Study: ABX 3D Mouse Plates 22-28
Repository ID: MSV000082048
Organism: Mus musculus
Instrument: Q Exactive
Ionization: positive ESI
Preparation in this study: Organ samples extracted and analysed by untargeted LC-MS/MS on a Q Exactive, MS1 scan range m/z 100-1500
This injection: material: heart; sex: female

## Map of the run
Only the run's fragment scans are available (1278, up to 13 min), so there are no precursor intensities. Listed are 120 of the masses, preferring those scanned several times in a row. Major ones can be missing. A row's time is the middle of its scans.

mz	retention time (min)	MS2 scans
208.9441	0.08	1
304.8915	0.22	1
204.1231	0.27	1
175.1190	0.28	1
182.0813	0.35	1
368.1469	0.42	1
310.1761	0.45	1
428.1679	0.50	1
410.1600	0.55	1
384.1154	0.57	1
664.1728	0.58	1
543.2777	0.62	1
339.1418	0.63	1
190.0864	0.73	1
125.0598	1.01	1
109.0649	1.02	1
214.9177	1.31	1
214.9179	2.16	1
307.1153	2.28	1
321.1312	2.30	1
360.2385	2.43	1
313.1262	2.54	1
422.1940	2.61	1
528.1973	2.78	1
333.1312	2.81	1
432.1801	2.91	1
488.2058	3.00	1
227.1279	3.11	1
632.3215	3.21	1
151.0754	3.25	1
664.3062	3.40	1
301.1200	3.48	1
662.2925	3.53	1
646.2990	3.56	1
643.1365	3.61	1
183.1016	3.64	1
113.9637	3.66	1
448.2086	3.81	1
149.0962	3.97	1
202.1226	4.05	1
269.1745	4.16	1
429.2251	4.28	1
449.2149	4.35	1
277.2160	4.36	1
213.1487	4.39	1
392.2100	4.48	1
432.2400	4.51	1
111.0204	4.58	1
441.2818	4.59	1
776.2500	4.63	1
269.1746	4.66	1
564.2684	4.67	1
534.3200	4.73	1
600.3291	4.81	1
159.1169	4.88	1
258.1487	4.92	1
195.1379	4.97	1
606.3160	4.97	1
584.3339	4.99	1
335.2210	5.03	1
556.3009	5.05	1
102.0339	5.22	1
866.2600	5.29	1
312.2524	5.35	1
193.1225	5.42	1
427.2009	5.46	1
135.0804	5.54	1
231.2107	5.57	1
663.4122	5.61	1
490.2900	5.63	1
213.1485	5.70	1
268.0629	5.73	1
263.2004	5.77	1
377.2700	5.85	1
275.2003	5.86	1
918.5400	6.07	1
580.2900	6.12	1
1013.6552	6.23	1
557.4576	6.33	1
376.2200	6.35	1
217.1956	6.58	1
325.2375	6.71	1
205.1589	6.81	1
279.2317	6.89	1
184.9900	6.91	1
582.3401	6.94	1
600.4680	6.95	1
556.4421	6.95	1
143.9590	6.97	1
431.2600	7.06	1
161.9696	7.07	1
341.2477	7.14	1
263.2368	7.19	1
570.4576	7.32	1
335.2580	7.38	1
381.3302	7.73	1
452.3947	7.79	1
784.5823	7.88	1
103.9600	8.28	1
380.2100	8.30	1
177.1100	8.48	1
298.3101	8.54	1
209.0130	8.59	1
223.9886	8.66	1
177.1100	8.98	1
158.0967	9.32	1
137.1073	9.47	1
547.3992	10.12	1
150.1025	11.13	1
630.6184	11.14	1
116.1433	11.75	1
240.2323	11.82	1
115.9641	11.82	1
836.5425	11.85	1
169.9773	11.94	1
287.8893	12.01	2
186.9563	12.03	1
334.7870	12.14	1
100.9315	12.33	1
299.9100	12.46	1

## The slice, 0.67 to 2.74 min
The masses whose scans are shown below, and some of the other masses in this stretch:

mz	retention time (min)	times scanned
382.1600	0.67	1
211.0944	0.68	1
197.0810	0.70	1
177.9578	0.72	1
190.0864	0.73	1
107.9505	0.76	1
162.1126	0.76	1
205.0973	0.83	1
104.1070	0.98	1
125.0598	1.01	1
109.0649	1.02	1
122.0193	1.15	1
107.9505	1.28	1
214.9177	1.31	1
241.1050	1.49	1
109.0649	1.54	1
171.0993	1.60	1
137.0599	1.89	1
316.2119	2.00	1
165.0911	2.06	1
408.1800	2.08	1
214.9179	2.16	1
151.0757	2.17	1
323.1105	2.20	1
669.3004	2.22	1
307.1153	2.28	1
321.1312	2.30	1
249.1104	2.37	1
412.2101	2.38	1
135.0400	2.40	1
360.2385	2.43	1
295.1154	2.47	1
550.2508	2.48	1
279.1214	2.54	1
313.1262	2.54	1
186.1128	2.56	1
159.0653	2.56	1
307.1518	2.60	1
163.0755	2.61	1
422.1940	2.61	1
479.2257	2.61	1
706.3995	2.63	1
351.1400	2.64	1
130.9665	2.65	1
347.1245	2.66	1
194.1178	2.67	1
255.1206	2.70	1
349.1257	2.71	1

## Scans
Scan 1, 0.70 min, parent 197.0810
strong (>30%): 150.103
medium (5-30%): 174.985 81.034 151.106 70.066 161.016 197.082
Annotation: Ion formula C10H13O4+; adduct and structure open. This scan alone may not settle the call. Some main peaks are unassigned, so the spectrum may be mixed.

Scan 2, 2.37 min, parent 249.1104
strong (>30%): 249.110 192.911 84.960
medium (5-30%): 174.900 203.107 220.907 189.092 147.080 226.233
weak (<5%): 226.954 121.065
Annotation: Likely inorganic or metal-containing ion. (p = 0.80)

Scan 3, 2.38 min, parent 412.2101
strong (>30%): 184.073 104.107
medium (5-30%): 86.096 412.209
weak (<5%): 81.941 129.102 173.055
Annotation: A weak lead: LPC 9:1;O, C17H34NO8P, [M+H]+. (p = 0.74).
Peaks:
  412.209: C17H35NO8P+ precursor
  184.073: C5H15NO4P+
  104.107: C5H14NO+
  86.096: C5H12N+

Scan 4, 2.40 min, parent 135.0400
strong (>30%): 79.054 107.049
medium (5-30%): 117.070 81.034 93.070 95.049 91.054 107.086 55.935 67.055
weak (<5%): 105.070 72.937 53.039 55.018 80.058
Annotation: By mass alone: 95.049 C6H7O+, 81.034 C5H5O+, 79.054 C6H7+.

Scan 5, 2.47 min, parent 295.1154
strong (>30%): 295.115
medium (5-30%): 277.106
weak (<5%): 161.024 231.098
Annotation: C13H20NaO6+; most likely C13H20O6 as [M+Na]+. No structure assigned. (p = 0.75).
Peaks:
  295.115: C13H20NaO6+ precursor
  277.106: C13H18NaO5+ (loss of H2O)
  161.024: C9H5O3+

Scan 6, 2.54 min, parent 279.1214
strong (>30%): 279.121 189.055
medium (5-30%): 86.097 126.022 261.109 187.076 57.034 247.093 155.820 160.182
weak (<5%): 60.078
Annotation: By mass alone: 86.097 C5H12N+, 57.034 C3H5O+.

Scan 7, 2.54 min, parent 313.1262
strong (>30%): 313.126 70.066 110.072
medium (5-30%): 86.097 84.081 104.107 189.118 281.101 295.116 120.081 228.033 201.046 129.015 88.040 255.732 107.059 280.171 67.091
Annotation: Losses from the precursor: H2O to 295.116, CH4O to 281.101. By mass alone: 120.081 C8H10N+, 110.072 C5H8N3+, 104.107 C5H14NO+, 88.040 C3H6NO2+, 86.097 C5H12N+, 84.081 C5H10N+, 70.066 C4H8N+.

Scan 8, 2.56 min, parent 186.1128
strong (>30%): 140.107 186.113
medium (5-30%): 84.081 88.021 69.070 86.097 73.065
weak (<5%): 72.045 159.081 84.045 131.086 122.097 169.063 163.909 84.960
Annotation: C9H16NO3+; most likely C9H15NO3 as [M+H]+. No structure assigned. (p = 0.88).
Peaks:
  186.113: C9H16NO3+ precursor
  140.107: C8H14NO+ (loss of CH2O2)
  86.097: C5H12N+
  84.081: C5H10N+
  84.045: C4H6NO+
  73.065: C4H9O+
  72.045: C3H6NO+
  69.070: C5H9+

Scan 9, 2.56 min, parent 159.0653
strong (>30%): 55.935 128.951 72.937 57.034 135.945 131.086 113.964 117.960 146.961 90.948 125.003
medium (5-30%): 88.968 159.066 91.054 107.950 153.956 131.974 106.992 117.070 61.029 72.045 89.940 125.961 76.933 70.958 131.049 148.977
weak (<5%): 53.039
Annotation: Tentative composition C7H11O4+. This scan alone may not settle the call. Some main peaks are unassigned, so the spectrum may be mixed.

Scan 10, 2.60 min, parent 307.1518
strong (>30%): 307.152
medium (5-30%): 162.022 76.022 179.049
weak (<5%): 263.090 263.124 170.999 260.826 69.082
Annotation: Ion formula C15H24NaO5+; adduct and structure open. This scan alone may not settle the call.

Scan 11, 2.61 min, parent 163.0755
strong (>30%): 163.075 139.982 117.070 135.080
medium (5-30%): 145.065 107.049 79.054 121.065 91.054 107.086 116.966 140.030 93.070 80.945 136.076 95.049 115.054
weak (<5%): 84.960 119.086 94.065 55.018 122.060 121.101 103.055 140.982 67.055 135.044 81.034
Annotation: Ion formula C10H11O2+; adduct and structure open. (p = 0.93).
Peaks:
  163.075: C10H11O2+ precursor
  145.065: C10H9O+ (loss of H2O)
  135.080: C9H11O+ (loss of CO)
  135.044: C8H7O2+ (loss of C2H4)
  121.065: C8H9O+ (loss of C2H2O)
  119.086: C9H11+ (loss of CO2)
  117.070: C9H9+ (loss of CH2O2)
  115.054: C9H7+ (loss of CH4O2)
  107.086: C8H11+ (loss of C2O2)
  107.049: C7H7O+ (loss of C3H4O)
  103.055: C8H7+ (loss of C2H4O2)
  95.049: C6H7O+ (loss of C4H4O)
  93.070: C7H9+ (loss of C3H2O2)
  91.054: C7H7+ (loss of C3H4O2)
  81.034: C5H5O+ (loss of C5H6O)
  79.054: C6H7+ (loss of C4H4O2)
  67.055: C5H7+ (loss of C5H4O2)
  55.018: C3H3O+

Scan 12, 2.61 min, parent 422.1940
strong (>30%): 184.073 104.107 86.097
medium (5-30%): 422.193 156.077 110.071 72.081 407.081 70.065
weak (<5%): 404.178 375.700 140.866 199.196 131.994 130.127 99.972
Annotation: By mass alone: 156.077 C6H10N3O2+, 110.071 C5H8N3+, 104.107 C5H14NO+, 86.097 C5H12N+, 72.081 C4H10N+, 70.065 C4H8N+.

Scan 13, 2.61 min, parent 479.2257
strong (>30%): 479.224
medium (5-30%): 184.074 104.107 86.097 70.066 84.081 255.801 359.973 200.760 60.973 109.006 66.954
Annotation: By mass alone: 104.107 C5H14NO+, 86.097 C5H12N+, 84.081 C5H10N+, 70.066 C4H8N+.

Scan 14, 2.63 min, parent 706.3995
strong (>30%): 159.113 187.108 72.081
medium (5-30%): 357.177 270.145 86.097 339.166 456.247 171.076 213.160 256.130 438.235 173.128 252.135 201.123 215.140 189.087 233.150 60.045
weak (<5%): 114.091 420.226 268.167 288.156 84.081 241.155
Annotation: C30H56N7O12+; most likely C30H55N7O12 as [M+H]+. No structure assigned. (p = 0.73).
Peaks:
  456.247: C20H34N5O7+
  270.145: C12H20N3O4+
  252.135: C12H18N3O3+
  233.150: C10H21N2O4+
  215.140: C10H19N2O3+
  213.160: C11H21N2O2+
  201.123: C9H17N2O3+
  189.087: C7H13N2O4+
  187.108: C8H15N2O3+
  173.128: C8H17N2O2+
  171.076: C7H11N2O3+
  159.113: C7H15N2O2+
  114.091: C6H12NO+
  86.097: C5H12N+
  72.081: C4H10N+
  60.045: C2H6NO+
Candidates for C30H55N7O12 [M+H]+, with the chance of each:
  CC(C)CC(NC(=O)C(NC(=O)C(CO)NC(=O)C(NC(=O)C(NC(=O)C(N)CO)C(C)C)C(C)O)C(C)C)C(=O)NC(C(=O)O)C(C)O (in silico), p=0.17
  other, p=0.83

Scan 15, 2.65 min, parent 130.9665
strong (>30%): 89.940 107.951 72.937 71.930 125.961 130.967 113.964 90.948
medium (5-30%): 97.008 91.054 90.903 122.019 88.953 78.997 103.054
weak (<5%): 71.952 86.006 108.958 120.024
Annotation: Likely inorganic or metal-containing ion. (p = 0.80)

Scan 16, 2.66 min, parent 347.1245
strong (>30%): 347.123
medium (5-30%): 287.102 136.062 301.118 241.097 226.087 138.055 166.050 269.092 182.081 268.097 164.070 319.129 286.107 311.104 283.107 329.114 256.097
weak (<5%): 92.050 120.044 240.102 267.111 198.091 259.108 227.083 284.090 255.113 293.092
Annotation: Tentative composition C17H19N2O6+. (p = 0.57).
Peaks:
  347.123: C17H19N2O6+ precursor
  329.114: C17H17N2O5+ (loss of H2O)
  319.129: C16H19N2O5+ (loss of CO)
  311.104: C17H15N2O4+ (loss of 2 H2O)
  301.118: C16H17N2O4+ (loss of CH2O2)
  293.092: C17H13N2O3+ (loss of 3 H2O)
  287.102: C15H15N2O4+ (loss of C2H4O2)
  286.107: C16H16NO4+ (loss of CH3NO2)
  283.107: C16H15N2O3+ (loss of CH2O2 + H2O)
  269.092: C15H13N2O3+ (loss of C2H6O3)
  268.097: C16H14NO3+ (loss of CH5NO3)
  267.111: C13H17NO5+•
  259.108: C14H15N2O3+ (loss of C3H4O3)
  256.097: C15H14NO3+ (loss of C2H5NO3)
  255.113: C15H15N2O2+ (loss of C2H4O4)
  241.097: C14H13N2O2+
  240.102: C15H14NO2+
  226.087: C14H12NO2+
  198.091: C13H12NO+
  182.081: C9H12NO3+
  166.050: C8H8NO3+
  164.070: C9H10NO2+
  138.055: C7H8NO2+
  120.044: C7H6NO+
  92.050: C6H6N+
Candidates for C17H18N2O6 [M+H]+, with the chance of each:
  O=Cc1cc(CCC(=O)O)c(Cc2[nH]c(C=O)cc2CCC(=O)O)[nH]1, p=0.14
  other, p=0.86

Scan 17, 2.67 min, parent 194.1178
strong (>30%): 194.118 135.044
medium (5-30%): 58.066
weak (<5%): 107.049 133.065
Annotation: Tentatively (4-carboxyphenyl)methyl-trimethylazanium, C[N+](C)(C)Cc1ccc(C(=O)O)cc1 (C11H16NO2, [M]+). (p = 0.58).
Peaks:
  194.118: C11H16NO2+ precursor
  135.044: C8H7O2+ (loss of C3H9N)
  133.065: C9H9O+ (loss of C2H7NO)
  107.049: C7H7O+ (loss of C4H9NO)
  58.066: C3H8N+
Candidates for C11H16NO2 [M]+, with the chance of each:
  (4-carboxyphenyl)methyl-trimethylazanium, C[N+](C)(C)Cc1ccc(C(=O)O)cc1, p=0.58
  (3-carboxyphenyl)methyl-trimethylazanium, C[N+](C)(C)Cc1cccc(C(=O)O)c1, p=0.06
  other, p=0.36

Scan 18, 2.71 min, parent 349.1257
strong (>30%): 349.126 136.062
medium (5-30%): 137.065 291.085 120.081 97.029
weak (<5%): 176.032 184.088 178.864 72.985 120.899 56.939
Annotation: By mass alone: 136.062 C5H6N5+, 120.081 C8H10N+, 97.029 C5H5O2+. Candidate ion formulas, none certain: C14H17N6O5+ 0.22.

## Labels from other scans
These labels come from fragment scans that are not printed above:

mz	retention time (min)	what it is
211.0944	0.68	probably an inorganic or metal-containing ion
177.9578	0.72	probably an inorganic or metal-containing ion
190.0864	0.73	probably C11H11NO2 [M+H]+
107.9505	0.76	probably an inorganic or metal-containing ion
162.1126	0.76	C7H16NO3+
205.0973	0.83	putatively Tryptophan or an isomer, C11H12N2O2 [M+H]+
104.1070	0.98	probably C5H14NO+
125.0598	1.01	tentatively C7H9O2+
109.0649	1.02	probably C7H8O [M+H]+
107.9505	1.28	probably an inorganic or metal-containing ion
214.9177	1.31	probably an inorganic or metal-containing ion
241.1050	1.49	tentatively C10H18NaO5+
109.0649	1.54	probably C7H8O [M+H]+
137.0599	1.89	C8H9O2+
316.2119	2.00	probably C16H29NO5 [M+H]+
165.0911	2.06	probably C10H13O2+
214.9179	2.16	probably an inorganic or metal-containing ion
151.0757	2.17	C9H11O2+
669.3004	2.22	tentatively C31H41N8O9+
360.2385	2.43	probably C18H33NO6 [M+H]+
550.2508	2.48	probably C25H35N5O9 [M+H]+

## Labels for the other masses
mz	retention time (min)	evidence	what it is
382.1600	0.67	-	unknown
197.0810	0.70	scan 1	probably C10H13O4+ (the spectrum may be mixed)
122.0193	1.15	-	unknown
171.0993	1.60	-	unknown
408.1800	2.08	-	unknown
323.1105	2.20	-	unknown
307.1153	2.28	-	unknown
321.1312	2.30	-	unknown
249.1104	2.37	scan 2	probably an inorganic or metal-containing ion
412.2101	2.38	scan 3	tentatively LPC 9:1;O, C17H34NO8P [M+H]+
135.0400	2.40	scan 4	unknown
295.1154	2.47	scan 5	probably C13H20O6 [M+Na]+
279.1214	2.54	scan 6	unknown
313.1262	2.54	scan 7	unknown
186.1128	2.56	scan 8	probably C9H15NO3 [M+H]+
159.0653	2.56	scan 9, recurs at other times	tentatively C7H11O4+ (the spectrum may be mixed) (perhaps background, or a peak's tail)
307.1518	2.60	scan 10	probably C15H24NaO5+
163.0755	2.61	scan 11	C10H11O2+
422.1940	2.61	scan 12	unknown
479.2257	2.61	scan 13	unknown
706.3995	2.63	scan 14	probably C30H55N7O12 [M+H]+
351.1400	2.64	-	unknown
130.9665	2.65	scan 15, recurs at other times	probably an inorganic or metal-containing ion (perhaps background, or a peak's tail)
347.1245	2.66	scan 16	tentatively C17H19N2O6+
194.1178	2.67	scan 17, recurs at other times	tentatively (4-carboxyphenyl)methyl-trimethylazanium, C11H16NO2 [M]+, usually a lab contaminant (perhaps background, or a peak's tail)
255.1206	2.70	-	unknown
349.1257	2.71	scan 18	unknown